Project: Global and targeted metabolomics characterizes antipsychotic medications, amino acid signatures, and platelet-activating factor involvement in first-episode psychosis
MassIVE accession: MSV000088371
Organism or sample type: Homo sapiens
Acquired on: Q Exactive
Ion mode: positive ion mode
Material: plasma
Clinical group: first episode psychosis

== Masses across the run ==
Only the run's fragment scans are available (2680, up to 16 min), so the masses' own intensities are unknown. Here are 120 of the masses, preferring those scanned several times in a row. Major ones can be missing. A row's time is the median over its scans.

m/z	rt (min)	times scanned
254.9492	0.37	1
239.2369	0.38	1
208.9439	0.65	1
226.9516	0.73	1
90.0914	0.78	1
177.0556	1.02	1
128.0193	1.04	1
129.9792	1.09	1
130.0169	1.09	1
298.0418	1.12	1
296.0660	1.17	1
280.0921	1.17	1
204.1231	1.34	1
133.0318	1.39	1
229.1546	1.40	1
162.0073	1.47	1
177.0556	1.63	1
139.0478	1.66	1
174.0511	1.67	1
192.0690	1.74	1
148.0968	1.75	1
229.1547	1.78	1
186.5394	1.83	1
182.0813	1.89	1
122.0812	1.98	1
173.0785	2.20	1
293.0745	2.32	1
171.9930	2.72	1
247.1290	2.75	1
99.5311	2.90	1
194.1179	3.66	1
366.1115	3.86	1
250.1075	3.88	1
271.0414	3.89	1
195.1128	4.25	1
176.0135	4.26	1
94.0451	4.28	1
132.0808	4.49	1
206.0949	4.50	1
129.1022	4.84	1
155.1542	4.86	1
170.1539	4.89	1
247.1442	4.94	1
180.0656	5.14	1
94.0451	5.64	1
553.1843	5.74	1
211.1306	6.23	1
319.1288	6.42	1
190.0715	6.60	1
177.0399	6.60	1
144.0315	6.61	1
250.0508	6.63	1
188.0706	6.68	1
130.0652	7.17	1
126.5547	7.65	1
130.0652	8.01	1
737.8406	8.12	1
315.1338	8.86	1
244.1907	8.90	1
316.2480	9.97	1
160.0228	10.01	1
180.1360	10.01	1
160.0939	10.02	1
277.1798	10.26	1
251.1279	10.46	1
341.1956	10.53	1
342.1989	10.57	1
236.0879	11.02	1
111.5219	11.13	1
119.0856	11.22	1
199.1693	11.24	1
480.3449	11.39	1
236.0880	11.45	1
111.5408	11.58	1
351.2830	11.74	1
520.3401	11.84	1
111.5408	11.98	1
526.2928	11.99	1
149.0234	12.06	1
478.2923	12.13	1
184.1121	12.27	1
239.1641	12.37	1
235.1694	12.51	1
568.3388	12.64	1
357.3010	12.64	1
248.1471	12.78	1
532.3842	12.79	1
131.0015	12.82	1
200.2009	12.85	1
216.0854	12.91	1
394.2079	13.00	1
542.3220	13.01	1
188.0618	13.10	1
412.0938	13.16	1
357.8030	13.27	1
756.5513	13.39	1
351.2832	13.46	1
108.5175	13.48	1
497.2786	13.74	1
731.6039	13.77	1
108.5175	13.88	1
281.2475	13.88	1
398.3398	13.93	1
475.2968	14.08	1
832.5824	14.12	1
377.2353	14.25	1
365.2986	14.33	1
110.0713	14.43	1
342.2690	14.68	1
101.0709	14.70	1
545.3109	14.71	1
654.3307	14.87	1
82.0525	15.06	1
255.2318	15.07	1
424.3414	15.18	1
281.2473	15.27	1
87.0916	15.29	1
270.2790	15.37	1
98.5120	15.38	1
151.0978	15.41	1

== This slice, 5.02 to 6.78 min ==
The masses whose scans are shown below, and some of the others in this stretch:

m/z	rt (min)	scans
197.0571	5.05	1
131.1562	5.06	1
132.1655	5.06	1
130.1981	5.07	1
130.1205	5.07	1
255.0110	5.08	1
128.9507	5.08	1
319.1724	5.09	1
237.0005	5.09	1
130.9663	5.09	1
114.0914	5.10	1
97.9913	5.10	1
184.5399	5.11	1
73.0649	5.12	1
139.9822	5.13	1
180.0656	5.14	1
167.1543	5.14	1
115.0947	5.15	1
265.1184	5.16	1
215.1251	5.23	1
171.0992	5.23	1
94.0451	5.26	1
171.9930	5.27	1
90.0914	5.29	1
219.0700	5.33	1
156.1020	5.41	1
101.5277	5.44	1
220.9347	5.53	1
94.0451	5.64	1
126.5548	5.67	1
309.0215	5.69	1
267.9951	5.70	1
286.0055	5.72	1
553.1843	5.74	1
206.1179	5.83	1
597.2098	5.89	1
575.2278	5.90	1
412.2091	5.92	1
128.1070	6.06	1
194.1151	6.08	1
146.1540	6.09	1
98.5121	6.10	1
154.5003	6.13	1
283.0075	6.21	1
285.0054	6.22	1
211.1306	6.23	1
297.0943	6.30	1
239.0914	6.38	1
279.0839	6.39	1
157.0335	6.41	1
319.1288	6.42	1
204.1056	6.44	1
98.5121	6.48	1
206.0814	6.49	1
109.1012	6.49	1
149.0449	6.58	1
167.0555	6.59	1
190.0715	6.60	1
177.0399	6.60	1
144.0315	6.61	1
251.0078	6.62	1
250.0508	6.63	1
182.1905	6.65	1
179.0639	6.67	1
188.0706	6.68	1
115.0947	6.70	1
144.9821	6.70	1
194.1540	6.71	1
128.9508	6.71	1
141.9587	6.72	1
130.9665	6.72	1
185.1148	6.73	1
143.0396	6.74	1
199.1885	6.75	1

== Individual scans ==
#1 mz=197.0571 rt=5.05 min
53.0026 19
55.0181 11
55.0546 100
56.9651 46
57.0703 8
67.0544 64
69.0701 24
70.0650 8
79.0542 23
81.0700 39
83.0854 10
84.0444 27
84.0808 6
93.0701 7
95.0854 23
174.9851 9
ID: Best ion formula, uncertain: C8H14KO3+. This ion alone may not settle the call.
Peak formulas, by exact mass:
95.0854: C7H11+
93.0701: C7H9+
83.0854: C6H11+
81.0700: C6H9+
79.0542: C6H7+
69.0701: C5H9+
67.0544: C5H7+
57.0703: C4H9+
55.0546: C4H7+
55.0181: C3H3O+
53.0026: C3HO+

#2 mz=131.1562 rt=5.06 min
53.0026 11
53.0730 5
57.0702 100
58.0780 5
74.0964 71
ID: Fragments with one fitting formula: 74.0964 C4H12N+, 57.0702 C4H9+.

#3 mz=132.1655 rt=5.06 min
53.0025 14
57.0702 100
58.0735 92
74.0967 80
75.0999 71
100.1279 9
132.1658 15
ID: Not annotated.

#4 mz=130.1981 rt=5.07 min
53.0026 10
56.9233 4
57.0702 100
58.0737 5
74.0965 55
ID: No annotation.

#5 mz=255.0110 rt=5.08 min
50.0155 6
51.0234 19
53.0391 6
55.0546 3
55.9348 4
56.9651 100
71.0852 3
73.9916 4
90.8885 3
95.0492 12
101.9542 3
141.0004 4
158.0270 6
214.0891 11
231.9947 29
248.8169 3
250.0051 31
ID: Fragments with one fitting formula: 53.0391 C4H5+, 51.0234 C4H3+.

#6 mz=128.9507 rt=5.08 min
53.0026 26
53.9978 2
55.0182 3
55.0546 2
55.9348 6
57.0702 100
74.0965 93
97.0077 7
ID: Reads as iron adduct ion (FeC2H3NO2+). A better scan would help confirm this.

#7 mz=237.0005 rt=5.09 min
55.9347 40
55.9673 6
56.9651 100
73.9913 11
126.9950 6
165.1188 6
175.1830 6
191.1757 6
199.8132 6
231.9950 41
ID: Reads as inorganic or metal-containing ion.

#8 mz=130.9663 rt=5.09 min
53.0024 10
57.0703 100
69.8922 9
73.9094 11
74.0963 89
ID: Reads as inorganic or metal-containing ion. A better scan would help confirm this.

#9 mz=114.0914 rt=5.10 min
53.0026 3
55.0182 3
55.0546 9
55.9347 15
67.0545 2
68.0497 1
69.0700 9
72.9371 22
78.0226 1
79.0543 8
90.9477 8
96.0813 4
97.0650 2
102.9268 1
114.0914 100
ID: Composition C6H12NO+; not identified further.

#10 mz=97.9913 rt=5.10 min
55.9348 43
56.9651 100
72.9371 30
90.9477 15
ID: Reads as inorganic or metal-containing ion.

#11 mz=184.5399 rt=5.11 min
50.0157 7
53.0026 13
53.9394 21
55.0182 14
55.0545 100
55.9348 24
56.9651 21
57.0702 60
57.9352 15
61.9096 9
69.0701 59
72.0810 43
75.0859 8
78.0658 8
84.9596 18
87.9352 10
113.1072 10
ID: Not annotated.

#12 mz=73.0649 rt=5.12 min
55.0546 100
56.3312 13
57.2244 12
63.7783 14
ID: Ion C4H9O+, likely [M+H]+ of C4H8O; structure open. A better scan would help confirm this.
Structure candidates for C4H8O [M+H]+, most likely first:
2-methylpropanal, CC(C)C=O 32%
Butanone, CCC(C)=O 15%
Butanal, CCCC=O 10%
not listed 43%
Peak formulas, by exact mass:
55.0546: C4H7+ (H2O lost)

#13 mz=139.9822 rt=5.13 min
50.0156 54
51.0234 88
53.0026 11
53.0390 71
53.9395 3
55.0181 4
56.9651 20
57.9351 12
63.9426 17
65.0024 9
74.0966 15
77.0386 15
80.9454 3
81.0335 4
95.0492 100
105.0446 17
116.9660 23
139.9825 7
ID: Not annotated.

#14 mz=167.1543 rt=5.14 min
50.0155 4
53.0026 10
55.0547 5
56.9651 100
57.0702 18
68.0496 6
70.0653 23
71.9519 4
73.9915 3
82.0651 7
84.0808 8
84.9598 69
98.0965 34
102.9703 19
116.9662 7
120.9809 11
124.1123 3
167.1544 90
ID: Best ion formula, uncertain: C10H19N2+. This spectrum alone may not be enough to confirm it. Much of the strong signal is not assigned to this ion.

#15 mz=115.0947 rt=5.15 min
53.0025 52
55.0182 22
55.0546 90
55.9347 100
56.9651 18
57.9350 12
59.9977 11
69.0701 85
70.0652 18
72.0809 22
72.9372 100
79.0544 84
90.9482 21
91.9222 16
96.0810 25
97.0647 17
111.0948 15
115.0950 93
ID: Composition C6H12NO+; not identified further. The selected precursor is its M+1 isotope peak.

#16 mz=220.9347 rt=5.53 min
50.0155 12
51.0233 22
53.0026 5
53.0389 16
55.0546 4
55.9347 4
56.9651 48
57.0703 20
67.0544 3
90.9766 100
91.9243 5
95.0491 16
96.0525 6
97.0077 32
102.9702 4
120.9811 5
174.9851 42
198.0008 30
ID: Unknown.

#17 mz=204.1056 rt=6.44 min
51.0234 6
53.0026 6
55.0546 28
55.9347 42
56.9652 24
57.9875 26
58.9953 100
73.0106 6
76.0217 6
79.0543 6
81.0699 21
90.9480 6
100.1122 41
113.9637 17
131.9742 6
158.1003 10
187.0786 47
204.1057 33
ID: Ion C9H18NO2S+, likely [M+H]+ of C9H17NO2S; structure open.
Structure candidates for C9H17NO2S [M+H]+, most likely first:
2-pentyl-1,3-thiazolidine-4-carboxylic acid, CCCCCC1NC(C(=O)O)CS1 27%
2-pentan-2-yl-1,3-thiazolidine-4-carboxylic acid, CCCC(C)C1NC(C(=O)O)CS1 7%
not listed 66%
Peak formulas, by exact mass:
204.1057: C9H18NO2S+ (precursor)
187.0786: C9H15O2S+ (NH3 lost)
158.1003: C8H16NS+ (CH2O2 lost)
100.1122: C6H14N+
81.0699: C6H9+
79.0543: C6H7+
76.0217: C2H6NS+
73.0106: C3H5S+
58.9953: C2H3S+
55.0546: C4H7+
53.0026: C3HO+
51.0234: C4H3+

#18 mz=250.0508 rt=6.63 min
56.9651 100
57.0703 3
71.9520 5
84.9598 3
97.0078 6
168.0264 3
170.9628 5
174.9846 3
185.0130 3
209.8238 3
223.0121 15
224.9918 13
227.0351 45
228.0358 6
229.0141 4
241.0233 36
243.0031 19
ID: Composition C10H13NNaO3S+; not identified further. This ion alone may not settle the call. Much of the strong signal is not assigned to this ion.

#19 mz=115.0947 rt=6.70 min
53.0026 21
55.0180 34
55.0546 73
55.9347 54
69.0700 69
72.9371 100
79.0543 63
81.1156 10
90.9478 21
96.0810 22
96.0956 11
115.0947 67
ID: Composition C6H12NO+; not identified further. The selected precursor is its M+1 isotope peak.

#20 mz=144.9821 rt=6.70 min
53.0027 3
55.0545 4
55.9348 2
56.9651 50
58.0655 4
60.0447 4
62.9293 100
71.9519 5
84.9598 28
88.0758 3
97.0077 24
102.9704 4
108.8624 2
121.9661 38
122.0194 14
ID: Reads as inorganic or metal-containing ion. A better scan would help confirm this.

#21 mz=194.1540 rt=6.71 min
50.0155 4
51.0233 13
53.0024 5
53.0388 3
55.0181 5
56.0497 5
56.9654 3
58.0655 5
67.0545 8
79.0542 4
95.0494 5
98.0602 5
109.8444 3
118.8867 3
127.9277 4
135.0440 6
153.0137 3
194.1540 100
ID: Best ion formula, uncertain: C12H20NO+.
Structure candidates for C12H19NO [M+H]+, most likely first:
1-aminododeca-3,6,8,10-tetraen-5-ol, CC=CC=CC=CC(O)C=CCCN 13%
1-aminododeca-2,6,8,10-tetraen-5-ol, CC=CC=CC=CC(O)CC=CCN 6%
not listed 81%
Peak formulas, by exact mass:
194.1540: C12H20NO+ (precursor)
98.0602: C5H8NO+ (C7H12 lost)
95.0494: C6H7O+ (C6H13N lost)
79.0542: C6H7+
67.0545: C5H7+
58.0655: C3H8N+
56.0497: C3H6N+
55.0181: C3H3O+
53.0388: C4H5+
53.0024: C3HO+
51.0233: C4H3+
50.0155: C4H2+•

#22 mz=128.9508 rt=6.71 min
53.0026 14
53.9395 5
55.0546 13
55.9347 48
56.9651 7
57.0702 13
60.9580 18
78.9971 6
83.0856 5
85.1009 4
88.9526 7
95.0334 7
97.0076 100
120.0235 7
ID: Reads as iron adduct ion (FeC2H3NO2+).

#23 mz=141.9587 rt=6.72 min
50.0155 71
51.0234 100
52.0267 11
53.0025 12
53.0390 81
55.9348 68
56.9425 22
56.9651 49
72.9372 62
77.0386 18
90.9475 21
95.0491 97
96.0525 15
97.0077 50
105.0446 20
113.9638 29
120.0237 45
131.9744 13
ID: Reads as iron adduct ion (FeC3H4NO2+).

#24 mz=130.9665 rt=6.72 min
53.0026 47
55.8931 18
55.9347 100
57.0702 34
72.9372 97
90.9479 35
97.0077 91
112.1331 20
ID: Reads as inorganic or metal-containing ion.

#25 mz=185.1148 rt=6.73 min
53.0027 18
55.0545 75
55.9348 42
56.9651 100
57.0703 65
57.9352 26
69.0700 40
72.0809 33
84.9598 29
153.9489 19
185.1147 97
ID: Best ion formula, uncertain: C8H18NaO3+. A better scan would help confirm this.

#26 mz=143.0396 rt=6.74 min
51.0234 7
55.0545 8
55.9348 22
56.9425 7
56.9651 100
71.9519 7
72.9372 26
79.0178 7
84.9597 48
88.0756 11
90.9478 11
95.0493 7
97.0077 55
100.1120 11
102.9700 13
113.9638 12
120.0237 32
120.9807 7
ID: Fragments with one fitting formula: 95.0493 C6H7O+.

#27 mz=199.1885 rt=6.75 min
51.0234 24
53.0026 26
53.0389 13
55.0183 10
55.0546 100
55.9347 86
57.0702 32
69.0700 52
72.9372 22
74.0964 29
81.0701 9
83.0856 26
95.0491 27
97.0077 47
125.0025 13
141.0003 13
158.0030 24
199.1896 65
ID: Fragments with one fitting formula: 74.0964 C4H12N+.

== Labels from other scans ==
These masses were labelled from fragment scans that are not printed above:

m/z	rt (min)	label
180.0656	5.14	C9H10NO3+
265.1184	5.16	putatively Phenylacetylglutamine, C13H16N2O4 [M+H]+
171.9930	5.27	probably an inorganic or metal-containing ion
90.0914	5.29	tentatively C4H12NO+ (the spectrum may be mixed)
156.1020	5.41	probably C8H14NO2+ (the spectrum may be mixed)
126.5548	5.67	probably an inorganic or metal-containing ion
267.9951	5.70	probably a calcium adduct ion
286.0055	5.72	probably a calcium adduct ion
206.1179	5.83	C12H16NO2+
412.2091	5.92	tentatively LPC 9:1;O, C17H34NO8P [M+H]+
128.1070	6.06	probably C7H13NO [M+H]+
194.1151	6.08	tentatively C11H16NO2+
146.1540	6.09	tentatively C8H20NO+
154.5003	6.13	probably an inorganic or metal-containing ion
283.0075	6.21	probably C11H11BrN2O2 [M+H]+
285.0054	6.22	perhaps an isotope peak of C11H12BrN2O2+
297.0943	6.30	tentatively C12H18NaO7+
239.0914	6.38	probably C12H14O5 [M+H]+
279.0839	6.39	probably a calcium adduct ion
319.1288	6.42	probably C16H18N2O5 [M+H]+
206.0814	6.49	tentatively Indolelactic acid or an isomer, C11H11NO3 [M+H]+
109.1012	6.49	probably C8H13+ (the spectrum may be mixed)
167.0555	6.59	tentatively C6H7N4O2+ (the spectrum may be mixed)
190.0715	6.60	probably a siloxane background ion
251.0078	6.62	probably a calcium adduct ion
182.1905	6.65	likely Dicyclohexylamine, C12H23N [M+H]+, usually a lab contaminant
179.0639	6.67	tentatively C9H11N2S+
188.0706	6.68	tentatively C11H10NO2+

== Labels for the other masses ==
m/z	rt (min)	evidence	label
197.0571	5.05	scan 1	tentatively C8H14KO3+
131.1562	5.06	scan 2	unlabelled
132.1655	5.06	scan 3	unlabelled
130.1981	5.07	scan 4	unlabelled
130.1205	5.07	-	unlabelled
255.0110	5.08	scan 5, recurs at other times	unlabelled (perhaps background, or a peak's tail)
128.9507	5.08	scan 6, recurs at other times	probably an iron adduct ion (perhaps background, or a peak's tail)
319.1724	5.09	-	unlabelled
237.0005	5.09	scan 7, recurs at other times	probably an inorganic or metal-containing ion (perhaps background, or a peak's tail)
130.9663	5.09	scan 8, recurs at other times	probably an inorganic or metal-containing ion (perhaps background, or a peak's tail)
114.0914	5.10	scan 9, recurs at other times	probably C6H12NO+ (perhaps background, or a peak's tail)
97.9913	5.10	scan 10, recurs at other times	probably an inorganic or metal-containing ion (perhaps background, or a peak's tail)
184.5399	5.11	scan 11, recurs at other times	unlabelled (perhaps background, or a peak's tail)
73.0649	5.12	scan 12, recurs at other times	probably C4H8O [M+H]+ (perhaps background, or a peak's tail)
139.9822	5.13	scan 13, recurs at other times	unlabelled (perhaps background, or a peak's tail)
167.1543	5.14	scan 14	tentatively C10H19N2+ (the spectrum may be mixed)
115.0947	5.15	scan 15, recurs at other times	perhaps an isotope peak of C6H12NO+ (perhaps background, or a peak's tail)
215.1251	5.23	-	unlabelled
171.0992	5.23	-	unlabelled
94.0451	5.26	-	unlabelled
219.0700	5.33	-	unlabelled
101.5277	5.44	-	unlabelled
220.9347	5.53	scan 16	unlabelled
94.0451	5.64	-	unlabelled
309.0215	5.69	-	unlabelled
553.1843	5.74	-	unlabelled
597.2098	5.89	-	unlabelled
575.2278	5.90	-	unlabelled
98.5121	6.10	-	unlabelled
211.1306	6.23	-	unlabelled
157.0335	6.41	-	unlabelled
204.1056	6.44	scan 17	probably C9H17NO2S [M+H]+
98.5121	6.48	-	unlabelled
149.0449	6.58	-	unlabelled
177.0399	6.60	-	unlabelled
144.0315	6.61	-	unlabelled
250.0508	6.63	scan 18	probably C10H13NNaO3S+ (the spectrum may be mixed)
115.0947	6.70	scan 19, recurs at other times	perhaps an isotope peak of C6H12NO+ (perhaps background, or a peak's tail)
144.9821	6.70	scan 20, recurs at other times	probably an inorganic or metal-containing ion (perhaps background, or a peak's tail)
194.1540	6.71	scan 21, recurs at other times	tentatively C12H20NO+ (perhaps background, or a peak's tail)
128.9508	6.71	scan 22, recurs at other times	probably an iron adduct ion (perhaps background, or a peak's tail)
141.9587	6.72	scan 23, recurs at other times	probably an iron adduct ion (perhaps background, or a peak's tail)
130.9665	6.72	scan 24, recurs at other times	probably an inorganic or metal-containing ion (perhaps background, or a peak's tail)
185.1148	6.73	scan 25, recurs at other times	tentatively C8H18NaO3+ (perhaps background, or a peak's tail)
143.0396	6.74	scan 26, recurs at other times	unlabelled (perhaps background, or a peak's tail)
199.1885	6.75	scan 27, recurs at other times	unlabelled (perhaps background, or a peak's tail)